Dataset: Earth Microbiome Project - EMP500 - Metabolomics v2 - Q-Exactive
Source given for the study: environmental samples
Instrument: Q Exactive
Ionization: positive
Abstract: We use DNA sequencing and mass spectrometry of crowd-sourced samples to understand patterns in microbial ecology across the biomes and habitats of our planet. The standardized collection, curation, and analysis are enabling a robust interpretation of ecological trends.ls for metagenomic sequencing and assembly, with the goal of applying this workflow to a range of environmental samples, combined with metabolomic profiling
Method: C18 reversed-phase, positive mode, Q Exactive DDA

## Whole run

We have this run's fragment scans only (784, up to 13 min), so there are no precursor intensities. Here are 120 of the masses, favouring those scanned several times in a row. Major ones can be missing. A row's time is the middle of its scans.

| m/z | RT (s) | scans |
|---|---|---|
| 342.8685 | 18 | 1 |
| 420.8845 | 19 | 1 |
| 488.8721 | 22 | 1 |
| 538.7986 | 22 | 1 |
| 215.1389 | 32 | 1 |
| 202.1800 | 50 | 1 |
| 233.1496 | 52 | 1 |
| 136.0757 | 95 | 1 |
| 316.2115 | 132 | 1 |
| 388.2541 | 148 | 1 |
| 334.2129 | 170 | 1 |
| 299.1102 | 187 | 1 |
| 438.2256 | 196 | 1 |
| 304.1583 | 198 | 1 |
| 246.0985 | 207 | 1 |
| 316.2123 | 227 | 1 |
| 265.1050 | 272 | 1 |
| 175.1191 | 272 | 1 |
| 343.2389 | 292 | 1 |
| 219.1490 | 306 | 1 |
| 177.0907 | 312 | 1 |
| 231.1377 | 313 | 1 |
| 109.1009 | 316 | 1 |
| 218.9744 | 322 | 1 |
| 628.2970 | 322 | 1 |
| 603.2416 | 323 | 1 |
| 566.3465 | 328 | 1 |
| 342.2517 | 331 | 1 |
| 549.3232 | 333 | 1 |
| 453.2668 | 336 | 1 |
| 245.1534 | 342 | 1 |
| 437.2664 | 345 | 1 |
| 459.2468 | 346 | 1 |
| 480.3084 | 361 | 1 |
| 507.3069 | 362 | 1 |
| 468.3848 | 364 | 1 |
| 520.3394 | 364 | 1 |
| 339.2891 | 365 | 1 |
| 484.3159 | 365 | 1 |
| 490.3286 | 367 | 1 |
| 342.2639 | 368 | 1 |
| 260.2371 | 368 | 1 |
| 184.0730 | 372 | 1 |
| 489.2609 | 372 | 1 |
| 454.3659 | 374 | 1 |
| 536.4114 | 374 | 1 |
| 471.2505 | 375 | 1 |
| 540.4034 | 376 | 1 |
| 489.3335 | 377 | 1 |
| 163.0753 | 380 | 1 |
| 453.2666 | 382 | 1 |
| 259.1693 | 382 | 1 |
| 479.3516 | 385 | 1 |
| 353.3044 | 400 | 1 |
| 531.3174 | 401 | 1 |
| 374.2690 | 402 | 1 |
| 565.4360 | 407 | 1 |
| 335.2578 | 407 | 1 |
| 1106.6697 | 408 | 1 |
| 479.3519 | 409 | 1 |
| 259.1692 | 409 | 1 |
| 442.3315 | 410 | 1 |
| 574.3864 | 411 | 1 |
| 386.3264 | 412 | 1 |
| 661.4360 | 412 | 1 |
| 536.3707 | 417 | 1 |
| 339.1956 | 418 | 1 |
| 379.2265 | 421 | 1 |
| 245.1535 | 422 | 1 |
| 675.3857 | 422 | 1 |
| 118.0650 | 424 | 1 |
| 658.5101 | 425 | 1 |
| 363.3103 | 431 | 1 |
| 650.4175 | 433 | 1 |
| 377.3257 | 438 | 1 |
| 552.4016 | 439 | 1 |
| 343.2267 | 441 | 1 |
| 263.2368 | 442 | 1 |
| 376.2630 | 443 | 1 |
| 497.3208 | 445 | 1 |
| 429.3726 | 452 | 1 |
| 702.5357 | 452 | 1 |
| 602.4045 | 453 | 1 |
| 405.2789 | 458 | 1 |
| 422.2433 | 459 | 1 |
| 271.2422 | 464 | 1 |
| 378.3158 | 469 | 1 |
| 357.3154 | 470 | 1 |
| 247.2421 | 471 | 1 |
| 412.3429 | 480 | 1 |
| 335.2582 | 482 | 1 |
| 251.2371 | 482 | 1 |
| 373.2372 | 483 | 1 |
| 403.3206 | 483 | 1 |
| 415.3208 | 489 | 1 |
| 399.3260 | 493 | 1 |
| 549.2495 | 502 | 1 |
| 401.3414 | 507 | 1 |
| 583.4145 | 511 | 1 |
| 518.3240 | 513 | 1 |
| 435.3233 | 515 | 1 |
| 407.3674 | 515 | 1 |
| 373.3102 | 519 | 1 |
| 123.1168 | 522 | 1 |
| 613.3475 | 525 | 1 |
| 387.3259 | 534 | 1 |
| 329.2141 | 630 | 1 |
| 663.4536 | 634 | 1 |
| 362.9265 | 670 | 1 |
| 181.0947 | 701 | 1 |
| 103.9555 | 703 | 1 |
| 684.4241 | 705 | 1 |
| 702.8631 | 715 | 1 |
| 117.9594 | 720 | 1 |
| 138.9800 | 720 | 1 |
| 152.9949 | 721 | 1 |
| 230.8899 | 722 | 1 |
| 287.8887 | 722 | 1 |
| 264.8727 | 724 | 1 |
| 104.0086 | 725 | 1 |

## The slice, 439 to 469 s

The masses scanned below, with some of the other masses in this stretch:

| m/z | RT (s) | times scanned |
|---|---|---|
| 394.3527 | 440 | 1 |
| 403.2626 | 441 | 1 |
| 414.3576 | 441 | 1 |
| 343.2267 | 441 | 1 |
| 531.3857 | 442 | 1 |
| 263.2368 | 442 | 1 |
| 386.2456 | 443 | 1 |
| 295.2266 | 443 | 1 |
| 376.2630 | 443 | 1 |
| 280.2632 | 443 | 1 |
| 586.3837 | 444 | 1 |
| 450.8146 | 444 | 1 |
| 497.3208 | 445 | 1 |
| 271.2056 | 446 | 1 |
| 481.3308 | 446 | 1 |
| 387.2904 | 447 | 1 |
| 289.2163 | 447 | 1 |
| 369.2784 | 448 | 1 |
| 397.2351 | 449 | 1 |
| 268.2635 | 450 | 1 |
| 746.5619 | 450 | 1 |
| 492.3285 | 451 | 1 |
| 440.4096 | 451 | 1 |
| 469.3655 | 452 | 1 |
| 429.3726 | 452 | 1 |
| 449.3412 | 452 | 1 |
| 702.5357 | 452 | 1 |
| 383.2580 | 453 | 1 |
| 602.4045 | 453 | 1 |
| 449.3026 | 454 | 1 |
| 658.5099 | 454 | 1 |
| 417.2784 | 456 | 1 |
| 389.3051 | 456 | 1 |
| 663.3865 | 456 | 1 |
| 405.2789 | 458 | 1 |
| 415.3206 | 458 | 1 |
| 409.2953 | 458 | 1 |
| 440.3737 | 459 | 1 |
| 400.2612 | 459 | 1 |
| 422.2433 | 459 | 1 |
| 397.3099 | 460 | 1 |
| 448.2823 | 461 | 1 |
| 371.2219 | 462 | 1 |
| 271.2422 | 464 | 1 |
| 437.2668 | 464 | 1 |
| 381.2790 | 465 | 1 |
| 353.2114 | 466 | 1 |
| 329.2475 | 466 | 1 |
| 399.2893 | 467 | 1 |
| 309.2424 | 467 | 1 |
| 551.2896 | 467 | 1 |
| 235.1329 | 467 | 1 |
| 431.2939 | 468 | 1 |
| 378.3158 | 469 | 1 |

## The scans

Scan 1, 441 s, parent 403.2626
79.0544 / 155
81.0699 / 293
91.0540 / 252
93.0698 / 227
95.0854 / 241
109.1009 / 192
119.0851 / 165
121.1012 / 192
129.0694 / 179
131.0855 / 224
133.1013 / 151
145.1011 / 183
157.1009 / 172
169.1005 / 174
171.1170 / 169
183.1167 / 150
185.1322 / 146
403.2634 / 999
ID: Best ion formula, uncertain: C28H35O2+. (p = 0.55).
Assigned peaks: 79.0544 C6H7+; 81.0699 C6H9+; 91.0540 C7H7+; 93.0698 C7H9+; 95.0854 C7H11+; 109.1009 C8H13+; 119.0851 C9H11+; 129.0694 C10H9+; 131.0855 C10H11+; 133.1013 C10H13+; 145.1011 C11H13+; 157.1009 C12H13+; 169.1005 C13H13+; 171.1170 C13H15+; 183.1167 C14H15+; 185.1322 C14H17+; 403.2634 C28H35O2+ precursor

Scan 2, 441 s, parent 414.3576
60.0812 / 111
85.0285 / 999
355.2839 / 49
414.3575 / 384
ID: acylcarnitine; CAR 17:0; C24H47NO4; [M+H]+. The spectrum gives chain length, not branching or attachment site.
Assigned peaks: 60.0812 C3H10N+; 85.0285 C4H5O2+; 355.2839 C21H39O4+ (C3H9N lost); 414.3575 C24H48NO4+ precursor

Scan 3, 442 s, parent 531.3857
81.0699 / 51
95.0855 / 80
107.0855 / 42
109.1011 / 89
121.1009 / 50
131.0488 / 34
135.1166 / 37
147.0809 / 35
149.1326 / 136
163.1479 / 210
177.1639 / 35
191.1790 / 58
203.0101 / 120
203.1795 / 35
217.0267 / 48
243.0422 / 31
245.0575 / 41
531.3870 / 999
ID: Best ion formula, uncertain: C27H56NaO8+. This ion alone may not settle the call. (p = 0.67).
Assigned peaks: 81.0699 C6H9+; 95.0855 C7H11+; 107.0855 C8H11+; 109.1011 C8H13+; 131.0488 C9H7O+; 147.0809 C10H11O+; 149.1326 C11H17+; 163.1479 C12H19+; 177.1639 C13H21+; 191.1790 C14H23+; 203.1795 C15H23+; 531.3870 C27H56NaO8+ precursor

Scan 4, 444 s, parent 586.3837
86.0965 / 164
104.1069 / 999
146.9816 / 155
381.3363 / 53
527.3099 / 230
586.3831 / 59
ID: C29H58NNaO7P+; most likely C29H58NO7P as [M+Na]+. No structure assigned. (p = 0.98).
Assigned peaks: 86.0965 C5H12N+; 104.1069 C5H14NO+; 146.9816 C2H5NaO4P+; 381.3363 C24H45O3+; 527.3099 C26H49NaO7P+ (C3H9N lost); 586.3831 C29H58NNaO7P+ precursor

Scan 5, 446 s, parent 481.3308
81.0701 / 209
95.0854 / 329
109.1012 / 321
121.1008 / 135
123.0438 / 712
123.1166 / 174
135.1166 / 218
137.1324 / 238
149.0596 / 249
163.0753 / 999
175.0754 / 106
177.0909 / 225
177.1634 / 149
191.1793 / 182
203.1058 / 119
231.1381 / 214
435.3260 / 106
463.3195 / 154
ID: Ion formula C31H45O4+; adduct and structure open. (p = 0.99). Likely class: Prenol lipids.
Assigned peaks: 81.0701 C6H9+; 95.0854 C7H11+; 109.1012 C8H13+; 123.0438 C7H7O2+; 123.1166 C9H15+; 137.1324 C10H17+; 149.0596 C9H9O2+; 163.0753 C10H11O2+; 175.0754 C11H11O2+; 177.0909 C11H13O2+; 177.1634 C13H21+; 191.1793 C14H23+; 203.1058 C13H15O2+; 231.1381 C15H19O2+; 435.3260 C30H43O2+ (CH2O2 lost); 463.3195 C31H43O3+ (H2O lost)

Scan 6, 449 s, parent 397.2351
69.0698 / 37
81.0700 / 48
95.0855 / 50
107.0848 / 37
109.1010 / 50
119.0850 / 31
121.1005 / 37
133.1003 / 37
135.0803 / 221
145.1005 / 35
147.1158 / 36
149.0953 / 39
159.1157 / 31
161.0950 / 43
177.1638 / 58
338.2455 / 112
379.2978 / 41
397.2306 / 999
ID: Fragments with one fitting formula: 145.1005 C11H13+, 135.0803 C9H11O+, 119.0850 C9H11+, 109.1010 C8H13+, 107.0848 C8H11+, 95.0855 C7H11+, 81.0700 C6H9+, 69.0698 C5H9+.

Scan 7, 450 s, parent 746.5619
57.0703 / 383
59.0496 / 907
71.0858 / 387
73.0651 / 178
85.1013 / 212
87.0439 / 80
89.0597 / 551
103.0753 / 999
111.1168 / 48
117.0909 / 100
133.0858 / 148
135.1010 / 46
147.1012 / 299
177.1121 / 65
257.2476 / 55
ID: [M+NH4]+ of C37H76O13; a weak lead is CCCCCCCCCCCCOCCOCCOCCOCCOCCOCCOCCOCCOCCOCCOCCOCCOC or something close to it. (p = 0.64). Likely class: Organooxygen compounds.
Assigned peaks: 57.0703 C4H9+; 59.0496 C3H7O+; 71.0858 C5H11+; 73.0651 C4H9O+; 85.1013 C6H13+; 87.0439 C4H7O2+; 89.0597 C4H9O2+; 103.0753 C5H11O2+; 111.1168 C8H15+; 117.0909 C6H13O2+; 133.0858 C6H13O3+; 135.1010 C6H15O3+; 147.1012 C7H15O3+; 177.1121 C8H17O4+; 257.2476 C16H33O2+

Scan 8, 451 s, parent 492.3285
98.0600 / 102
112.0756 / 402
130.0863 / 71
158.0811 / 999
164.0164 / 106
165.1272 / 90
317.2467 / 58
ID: Fragments with one fitting formula: 165.1272 C11H17O+, 158.0811 C7H12NO3+, 130.0863 C6H12NO2+, 112.0756 C6H10NO+, 98.0600 C5H8NO+. Formula candidates: C23H46N3O8+, score 0.09.

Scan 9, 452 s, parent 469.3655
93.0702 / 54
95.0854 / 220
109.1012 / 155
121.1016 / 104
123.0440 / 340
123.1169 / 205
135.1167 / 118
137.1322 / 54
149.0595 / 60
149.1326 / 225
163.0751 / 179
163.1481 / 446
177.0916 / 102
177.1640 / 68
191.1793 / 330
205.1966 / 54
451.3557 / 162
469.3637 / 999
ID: Neutral losses: H2O to 451.3557. Formula candidates: C31H49O3+, score 0.73; C29H50NaO3+, score 0.10. If C31H49O3+: assigned product ions: 451.3557 C31H47O2+, 191.1793 C14H23+, 177.1640 C13H21+, 177.0916 C11H13O2+, 163.1481 C12H19+, 163.0751 C10H11O2+, 149.1326 C11H17+, 149.0595 C9H9O2+, 137.1322 C10H17+, 123.1169 C9H15+, 123.0440 C7H7O2+, 109.1012 C8H13+, 95.0854 C7H11+, 93.0702 C7H9+. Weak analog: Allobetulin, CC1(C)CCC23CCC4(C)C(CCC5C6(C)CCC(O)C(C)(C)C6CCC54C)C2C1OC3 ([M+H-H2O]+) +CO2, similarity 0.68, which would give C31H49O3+.

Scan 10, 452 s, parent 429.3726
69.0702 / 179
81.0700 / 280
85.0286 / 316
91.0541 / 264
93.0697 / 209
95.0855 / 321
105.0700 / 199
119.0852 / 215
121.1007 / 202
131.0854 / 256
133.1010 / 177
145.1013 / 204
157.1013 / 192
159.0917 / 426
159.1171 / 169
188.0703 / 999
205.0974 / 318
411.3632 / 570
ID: Best ion formula, uncertain: C29H49O2+. (p = 0.85).
Assigned peaks: 69.0702 C5H9+; 81.0700 C6H9+; 85.0286 C4H5O2+; 91.0541 C7H7+; 93.0697 C7H9+; 95.0855 C7H11+; 105.0700 C8H9+; 119.0852 C9H11+; 131.0854 C10H11+; 133.1010 C10H13+; 145.1013 C11H13+; 157.1013 C12H13+; 159.1171 C12H15+; 411.3632 C29H47O+ (H2O lost)

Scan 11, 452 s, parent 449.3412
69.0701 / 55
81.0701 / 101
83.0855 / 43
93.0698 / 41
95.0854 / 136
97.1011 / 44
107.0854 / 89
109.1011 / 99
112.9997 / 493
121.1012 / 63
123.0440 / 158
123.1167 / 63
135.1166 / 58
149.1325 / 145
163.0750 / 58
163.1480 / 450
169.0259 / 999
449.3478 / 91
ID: Best ion formula, uncertain: C29H46NaO2+. This ion alone may not settle the call. (p = 0.58).
Assigned peaks: 69.0701 C5H9+; 81.0701 C6H9+; 83.0855 C6H11+; 93.0698 C7H9+; 95.0854 C7H11+; 97.1011 C7H13+; 107.0854 C8H11+; 109.1011 C8H13+; 123.0440 C7H7O2+; 123.1167 C9H15+; 149.1325 C11H17+; 163.0750 C10H11O2+; 163.1480 C12H19+; 169.0259 C9H6NaO2+

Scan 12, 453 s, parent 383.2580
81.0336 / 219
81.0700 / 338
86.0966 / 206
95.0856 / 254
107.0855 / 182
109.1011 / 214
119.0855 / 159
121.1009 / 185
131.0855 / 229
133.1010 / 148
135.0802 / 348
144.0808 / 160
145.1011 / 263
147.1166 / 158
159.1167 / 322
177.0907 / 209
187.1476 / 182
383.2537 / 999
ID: Fragments with one fitting formula: 159.1167 C12H15+, 147.1166 C11H15+, 145.1011 C11H13+, 144.0808 C10H10N+, 135.0802 C9H11O+, 133.1010 C10H13+, 131.0855 C10H11+, 119.0855 C9H11+, 109.1011 C8H13+, 107.0855 C8H11+, 95.0856 C7H11+, 86.0966 C5H12N+, 81.0700 C6H9+, 81.0336 C5H5O+. Often a marker: 86.0966 (leucine or isoleucine immonium); isomers are possible.

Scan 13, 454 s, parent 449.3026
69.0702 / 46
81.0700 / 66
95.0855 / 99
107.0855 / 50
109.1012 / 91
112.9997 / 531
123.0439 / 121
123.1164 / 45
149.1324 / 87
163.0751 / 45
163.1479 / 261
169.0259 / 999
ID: Best ion formula, uncertain: C30H41O3+. A better scan would help confirm this. Some main peaks are unassigned, so the spectrum may be mixed.

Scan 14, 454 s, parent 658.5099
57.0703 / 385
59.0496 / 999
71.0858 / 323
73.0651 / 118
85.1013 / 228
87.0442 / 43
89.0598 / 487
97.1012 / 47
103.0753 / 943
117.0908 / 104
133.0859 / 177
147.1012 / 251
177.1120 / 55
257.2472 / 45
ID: C33H72NO11+; most likely C33H68O11 as [M+NH4]+. No structure assigned. (p = 1.00).
Assigned peaks: 57.0703 C4H9+; 59.0496 C3H7O+; 71.0858 C5H11+; 73.0651 C4H9O+; 85.1013 C6H13+; 87.0442 C4H7O2+; 89.0598 C4H9O2+; 97.1012 C7H13+; 103.0753 C5H11O2+; 117.0908 C6H13O2+; 133.0859 C6H13O3+; 147.1012 C7H15O3+; 177.1120 C8H17O4+; 257.2472 C16H33O2+
Ranked candidates for C33H68O11 [M+NH4]+: 0.50 CCCCCCCCCCCCOCCOCCOCCOCCOCCOCCOCCOCCOCCOCCOC; 0.07 CCCCCCCCCCCCOCCOCCCOCCOCCOCCOCCOCCOCCOCCOCCO; 0.03 CCCCCCCCCCCCOCCOCCOCCOCCOCCOCCOCCOCCOCCOCCCO; 0.40 something else

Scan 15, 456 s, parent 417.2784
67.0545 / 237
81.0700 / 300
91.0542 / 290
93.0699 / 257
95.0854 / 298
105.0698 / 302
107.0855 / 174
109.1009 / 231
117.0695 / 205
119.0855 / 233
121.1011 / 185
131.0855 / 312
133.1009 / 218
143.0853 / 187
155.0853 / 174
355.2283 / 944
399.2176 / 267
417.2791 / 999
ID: Fragments with one fitting formula: 155.0853 C12H11+, 143.0853 C11H11+, 133.1009 C10H13+, 131.0855 C10H11+, 119.0855 C9H11+, 117.0695 C9H9+, 109.1009 C8H13+, 107.0855 C8H11+, 105.0698 C8H9+, 95.0854 C7H11+, 93.0699 C7H9+, 91.0542 C7H7+, 81.0700 C6H9+, 67.0545 C5H7+. Often a marker: 91.0542 (benzyl or tropylium); isomers are possible. Formula candidates: C21H41N2O4S+, score 0.47.

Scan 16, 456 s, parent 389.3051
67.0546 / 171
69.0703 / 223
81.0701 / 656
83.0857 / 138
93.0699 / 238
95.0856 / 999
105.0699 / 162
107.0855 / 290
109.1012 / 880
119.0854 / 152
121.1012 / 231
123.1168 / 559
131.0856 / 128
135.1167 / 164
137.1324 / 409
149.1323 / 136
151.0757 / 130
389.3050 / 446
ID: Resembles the [M+H]+ spectrum of Alpha-Boswellic acid (CC1(C)CCC2(C)CCC3(C)C(=CCC4C5(C)CCC(O)C(C)(C(=O)O)C5CCC43C)C2C1, m/z 457.3676); the precursor differs by -C5H8. 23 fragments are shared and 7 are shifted. Ion C25H41O3+, neutral C25H40O3. The link is tentative.
Assigned peaks: 67.0546 C5H7+; 69.0703 C5H9+; 81.0701 C6H9+; 83.0857 C6H11+; 93.0699 C7H9+; 95.0856 C7H11+; 105.0699 C8H9+; 107.0855 C8H11+; 109.1012 C8H13+; 119.0854 C9H11+; 123.1168 C9H15+; 137.1324 C10H17+; 149.1323 C11H17+; 151.0757 C9H11O2+; 389.3050 C25H41O3+ precursor

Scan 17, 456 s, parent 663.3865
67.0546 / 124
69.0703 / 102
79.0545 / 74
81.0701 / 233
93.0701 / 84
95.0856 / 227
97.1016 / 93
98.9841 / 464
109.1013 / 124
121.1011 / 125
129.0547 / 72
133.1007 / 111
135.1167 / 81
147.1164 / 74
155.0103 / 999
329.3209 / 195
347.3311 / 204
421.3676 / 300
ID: Fragments with one fitting formula: 147.1164 C11H15+, 133.1007 C10H13+, 129.0547 C6H9O3+, 109.1013 C8H13+, 97.1016 C7H13+, 95.0856 C7H11+, 93.0701 C7H9+, 81.0701 C6H9+, 79.0545 C6H7+, 69.0703 C5H9+, 67.0546 C5H7+. Formula candidates: C33H60O11P+, score 0.31.

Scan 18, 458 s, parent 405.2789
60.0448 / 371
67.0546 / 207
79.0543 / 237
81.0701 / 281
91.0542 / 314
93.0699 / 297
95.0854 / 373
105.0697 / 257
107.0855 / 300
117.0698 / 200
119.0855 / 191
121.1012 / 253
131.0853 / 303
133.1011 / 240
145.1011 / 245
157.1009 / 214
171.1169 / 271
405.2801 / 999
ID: Fragments with one fitting formula: 171.1169 C13H15+, 157.1009 C12H13+, 145.1011 C11H13+, 133.1011 C10H13+, 131.0853 C10H11+, 119.0855 C9H11+, 117.0698 C9H9+, 107.0855 C8H11+, 105.0697 C8H9+, 95.0854 C7H11+, 93.0699 C7H9+, 91.0542 C7H7+, 81.0701 C6H9+, 79.0543 C6H7+, 67.0546 C5H7+, 60.0448 C2H6NO+. Often a marker: 91.0542 (benzyl or tropylium); isomers are possible.

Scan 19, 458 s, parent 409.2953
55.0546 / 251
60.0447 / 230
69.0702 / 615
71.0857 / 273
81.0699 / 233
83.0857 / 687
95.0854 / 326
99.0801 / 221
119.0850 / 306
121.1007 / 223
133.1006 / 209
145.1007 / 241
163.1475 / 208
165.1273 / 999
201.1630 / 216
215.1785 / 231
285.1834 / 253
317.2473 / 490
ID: Best ion formula, uncertain: C24H41O5+. (p = 0.69).
Assigned peaks: 55.0546 C4H7+; 69.0702 C5H9+; 71.0857 C5H11+; 81.0699 C6H9+; 83.0857 C6H11+; 95.0854 C7H11+; 99.0801 C6H11O+; 119.0850 C9H11+; 133.1006 C10H13+; 145.1007 C11H13+; 163.1475 C12H19+; 165.1273 C11H17O+; 201.1630 C15H21+; 215.1785 C16H23+; 317.2473 C21H33O2+ (C3H8O3 lost)

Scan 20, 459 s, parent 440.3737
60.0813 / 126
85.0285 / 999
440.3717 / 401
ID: Ion formula C26H50NO4+; adduct and structure open. (p = 1.00). Likely class: Fatty Acyls.
Assigned peaks: 60.0813 C3H10N+; 85.0285 C4H5O2+; 440.3717 C26H50NO4+ precursor

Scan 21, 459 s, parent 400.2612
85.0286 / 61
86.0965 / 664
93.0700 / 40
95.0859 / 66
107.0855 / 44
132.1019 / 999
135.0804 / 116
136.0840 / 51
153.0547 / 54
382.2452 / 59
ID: Formula candidates: C21H39NO4P+, score 0.59. If C21H39NO4P+: fragments: 135.0804 C9H11O+, 107.0855 C8H11+, 95.0859 C7H11+, 93.0700 C7H9+, 86.0965 C5H12N+.

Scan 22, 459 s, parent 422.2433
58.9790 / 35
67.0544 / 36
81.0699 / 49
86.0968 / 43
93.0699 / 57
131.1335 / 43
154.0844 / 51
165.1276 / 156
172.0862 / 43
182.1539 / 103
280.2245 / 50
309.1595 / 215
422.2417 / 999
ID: Fragments with one fitting formula: 172.0862 C10H10N3+, 165.1276 C11H17O+, 93.0699 C7H9+, 86.0968 C5H12N+, 81.0699 C6H9+, 67.0544 C5H7+. Often a marker: 86.0968 (leucine or isoleucine immonium); isomers are possible.

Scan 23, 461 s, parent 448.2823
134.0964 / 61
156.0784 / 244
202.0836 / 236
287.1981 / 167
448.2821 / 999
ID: C27H39NNaO3+; most likely C27H39NO3 as [M+Na]+. No structure assigned. (p = 0.74).
Assigned peaks: 134.0964 C9H12N+; 156.0784 C9H11NNa+; 202.0836 C10H13NNaO2+; 287.1981 C17H28NaO2+; 448.2821 C27H39NNaO3+ precursor
Ranked candidates for C27H39NO3 [M+Na]+: 0.26 Spongidepsin, C#CCCCC1CC(C)CCC(C)CC(C)C(=O)N(C)C(Cc2ccccc2)C(=O)O1; 0.74 something else

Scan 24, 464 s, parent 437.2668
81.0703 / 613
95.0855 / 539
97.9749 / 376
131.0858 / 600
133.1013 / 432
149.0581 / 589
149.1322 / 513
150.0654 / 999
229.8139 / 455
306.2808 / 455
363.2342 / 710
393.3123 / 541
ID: Best ion formula, uncertain: C23H42KO5+. This ion alone may not settle the call.

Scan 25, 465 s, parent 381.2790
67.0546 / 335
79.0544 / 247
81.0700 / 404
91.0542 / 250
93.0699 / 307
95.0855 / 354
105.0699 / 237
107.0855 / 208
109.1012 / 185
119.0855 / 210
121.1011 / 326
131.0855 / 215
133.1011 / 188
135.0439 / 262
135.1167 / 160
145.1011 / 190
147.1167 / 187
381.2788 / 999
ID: Ion formula C26H37O2+; adduct and structure open. (p = 0.97).
Assigned peaks: 67.0546 C5H7+; 79.0544 C6H7+; 81.0700 C6H9+; 91.0542 C7H7+; 93.0699 C7H9+; 95.0855 C7H11+; 105.0699 C8H9+; 107.0855 C8H11+; 109.1012 C8H13+; 119.0855 C9H11+; 131.0855 C10H11+; 133.1011 C10H13+; 135.0439 C8H7O2+; 145.1011 C11H13+; 147.1167 C11H15+; 381.2788 C26H37O2+ precursor

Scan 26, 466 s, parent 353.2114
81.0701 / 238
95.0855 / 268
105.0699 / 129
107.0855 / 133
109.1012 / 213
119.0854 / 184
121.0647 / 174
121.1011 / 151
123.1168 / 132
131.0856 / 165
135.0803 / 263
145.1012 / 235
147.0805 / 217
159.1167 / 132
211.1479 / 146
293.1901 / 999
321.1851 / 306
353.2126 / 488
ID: Ion formula C23H29O3+; adduct and structure open. (p = 0.99).
Assigned peaks: 81.0701 C6H9+; 95.0855 C7H11+; 105.0699 C8H9+; 107.0855 C8H11+; 109.1012 C8H13+; 119.0854 C9H11+; 121.0647 C8H9O+; 123.1168 C9H15+; 131.0856 C10H11+; 135.0803 C9H11O+; 145.1012 C11H13+; 147.0805 C10H11O+; 159.1167 C12H15+; 211.1479 C16H19+; 293.1901 C21H25O+ (C2H4O2 lost); 321.1851 C22H25O2+ (CH4O lost); 353.2126 C23H29O3+ precursor

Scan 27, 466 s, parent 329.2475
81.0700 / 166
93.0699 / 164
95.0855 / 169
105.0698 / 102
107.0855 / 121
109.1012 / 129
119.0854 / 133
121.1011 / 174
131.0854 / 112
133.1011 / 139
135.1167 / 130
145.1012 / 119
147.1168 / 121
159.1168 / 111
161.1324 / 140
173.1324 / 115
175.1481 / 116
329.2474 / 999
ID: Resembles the [M+H-H2O]+ spectrum of FA 20:4;O (m/z 303.2319); the precursor differs by +C2H2. (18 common, 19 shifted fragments) Ion formula C22H33O2+. Suggests C2H2 more (two carbons and a double bond). The formula is firmer than the structure.
Assigned peaks: 81.0700 C6H9+; 93.0699 C7H9+; 95.0855 C7H11+; 105.0698 C8H9+; 107.0855 C8H11+; 109.1012 C8H13+; 119.0854 C9H11+; 131.0854 C10H11+; 133.1011 C10H13+; 145.1012 C11H13+; 147.1168 C11H15+; 159.1168 C12H15+; 161.1324 C12H17+; 173.1324 C13H17+; 175.1481 C13H19+; 329.2474 C22H33O2+ precursor

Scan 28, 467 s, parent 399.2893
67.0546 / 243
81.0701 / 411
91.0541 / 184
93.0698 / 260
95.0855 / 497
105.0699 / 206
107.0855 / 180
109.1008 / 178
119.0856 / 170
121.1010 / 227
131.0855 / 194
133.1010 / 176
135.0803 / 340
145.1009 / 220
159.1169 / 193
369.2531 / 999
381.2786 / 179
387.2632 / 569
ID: Ion formula C26H39O3+; adduct and structure open. (p = 0.99).
Assigned peaks: 67.0546 C5H7+; 81.0701 C6H9+; 91.0541 C7H7+; 93.0698 C7H9+; 95.0855 C7H11+; 105.0699 C8H9+; 107.0855 C8H11+; 109.1008 C8H13+; 119.0856 C9H11+; 131.0855 C10H11+; 133.1010 C10H13+; 135.0803 C9H11O+; 145.1009 C11H13+; 159.1169 C12H15+; 381.2786 C26H37O2+ (H2O lost)

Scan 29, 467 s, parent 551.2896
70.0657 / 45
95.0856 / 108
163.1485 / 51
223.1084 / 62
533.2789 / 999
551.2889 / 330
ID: Tentatively O=C1N(Cc2cccc(CO)c2)C(CCc2ccccc2)C(O)C(Cc2ccccc2)N1Cc1cccc(CO)c1 (C35H38N2O4, [M+H]+). (p = 0.60).
Assigned peaks: 70.0657 C4H8N+; 95.0856 C7H11+; 163.1485 C12H19+; 223.1084 C11H15N2O3+; 533.2789 C35H37N2O3+ (H2O lost); 551.2889 C35H39N2O4+ precursor
Ranked candidates for C35H38N2O4 [M+H]+: 0.60 O=C1N(Cc2cccc(CO)c2)C(CCc2ccccc2)C(O)C(Cc2ccccc2)N1Cc1cccc(CO)c1; 0.40 something else

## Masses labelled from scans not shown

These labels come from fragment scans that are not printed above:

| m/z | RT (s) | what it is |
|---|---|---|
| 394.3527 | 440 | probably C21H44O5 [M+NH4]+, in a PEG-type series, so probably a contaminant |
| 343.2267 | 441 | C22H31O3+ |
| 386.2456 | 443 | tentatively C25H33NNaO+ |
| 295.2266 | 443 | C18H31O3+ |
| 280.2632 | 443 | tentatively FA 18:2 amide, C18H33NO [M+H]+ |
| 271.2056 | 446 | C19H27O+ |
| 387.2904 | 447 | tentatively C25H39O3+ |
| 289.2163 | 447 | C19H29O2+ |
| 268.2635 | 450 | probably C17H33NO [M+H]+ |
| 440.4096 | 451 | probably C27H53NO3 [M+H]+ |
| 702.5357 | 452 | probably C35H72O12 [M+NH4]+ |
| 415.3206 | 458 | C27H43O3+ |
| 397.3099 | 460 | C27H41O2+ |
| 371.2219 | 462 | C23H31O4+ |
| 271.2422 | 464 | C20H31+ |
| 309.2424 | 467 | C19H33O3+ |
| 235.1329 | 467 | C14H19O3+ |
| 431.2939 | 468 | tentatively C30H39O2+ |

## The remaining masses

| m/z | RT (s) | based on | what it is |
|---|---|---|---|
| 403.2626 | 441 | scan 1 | tentatively C28H35O2+ |
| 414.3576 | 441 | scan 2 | CAR 17:0, C24H47NO4 [M+H]+ |
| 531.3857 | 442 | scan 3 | tentatively C27H56NaO8+ |
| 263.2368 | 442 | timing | probably [M+H-NH3]+ of the molecule that gives 280.2632 (tentatively FA 18:2 amide) |
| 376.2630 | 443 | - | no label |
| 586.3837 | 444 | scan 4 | probably C29H58NO7P [M+Na]+ |
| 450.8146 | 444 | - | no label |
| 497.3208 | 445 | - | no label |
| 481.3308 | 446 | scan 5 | C31H45O4+ |
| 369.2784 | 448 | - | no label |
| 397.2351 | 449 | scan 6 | no label |
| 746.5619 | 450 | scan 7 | tentatively CCCCCCCCCCCCOCCOCCOCCOCCOCCOCCOCCOCCOCCOCCOCCOCCOC or an isomer, C37H76O13 [M+NH4]+, usually a lab contaminant |
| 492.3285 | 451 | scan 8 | no label |
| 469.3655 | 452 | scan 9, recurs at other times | no label (perhaps background, or a peak's tail) |
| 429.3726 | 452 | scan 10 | tentatively C29H49O2+ |
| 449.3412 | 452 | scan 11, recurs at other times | tentatively C29H46NaO2+ (perhaps background, or a peak's tail) |
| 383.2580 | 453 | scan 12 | no label |
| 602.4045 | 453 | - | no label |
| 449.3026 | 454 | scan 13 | tentatively C30H41O3+ (the spectrum may be mixed) |
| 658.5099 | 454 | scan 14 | probably C33H68O11 [M+NH4]+ |
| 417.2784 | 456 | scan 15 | no label |
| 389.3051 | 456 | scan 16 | probably C25H40O3 [M+H]+ |
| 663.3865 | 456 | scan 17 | no label |
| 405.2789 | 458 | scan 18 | no label |
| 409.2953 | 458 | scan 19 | tentatively C24H41O5+ |
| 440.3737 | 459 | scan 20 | C26H50NO4+ |
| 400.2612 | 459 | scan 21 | no label |
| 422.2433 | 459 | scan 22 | no label |
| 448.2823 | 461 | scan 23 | probably C27H39NO3 [M+Na]+ |
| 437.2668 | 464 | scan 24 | tentatively C23H42KO5+ |
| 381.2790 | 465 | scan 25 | C26H37O2+ |
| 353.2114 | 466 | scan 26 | C23H29O3+ |
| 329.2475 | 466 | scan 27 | C22H33O2+ |
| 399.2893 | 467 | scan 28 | C26H39O3+ |
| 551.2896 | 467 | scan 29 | tentatively O=C1N(Cc2cccc(CO)c2)C(CCc2ccccc2)C(O)C(Cc2ccccc2)N1Cc1cccc(CO)c1, C35H38N2O4 [M+H]+ |
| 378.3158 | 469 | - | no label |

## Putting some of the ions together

- At 443 s, 2 masses probably come from one molecule, tentatively FA 18:2 amide (C18H33NO): 280.2632 [M+H]+ and 263.2368 [M+H-NH3]+.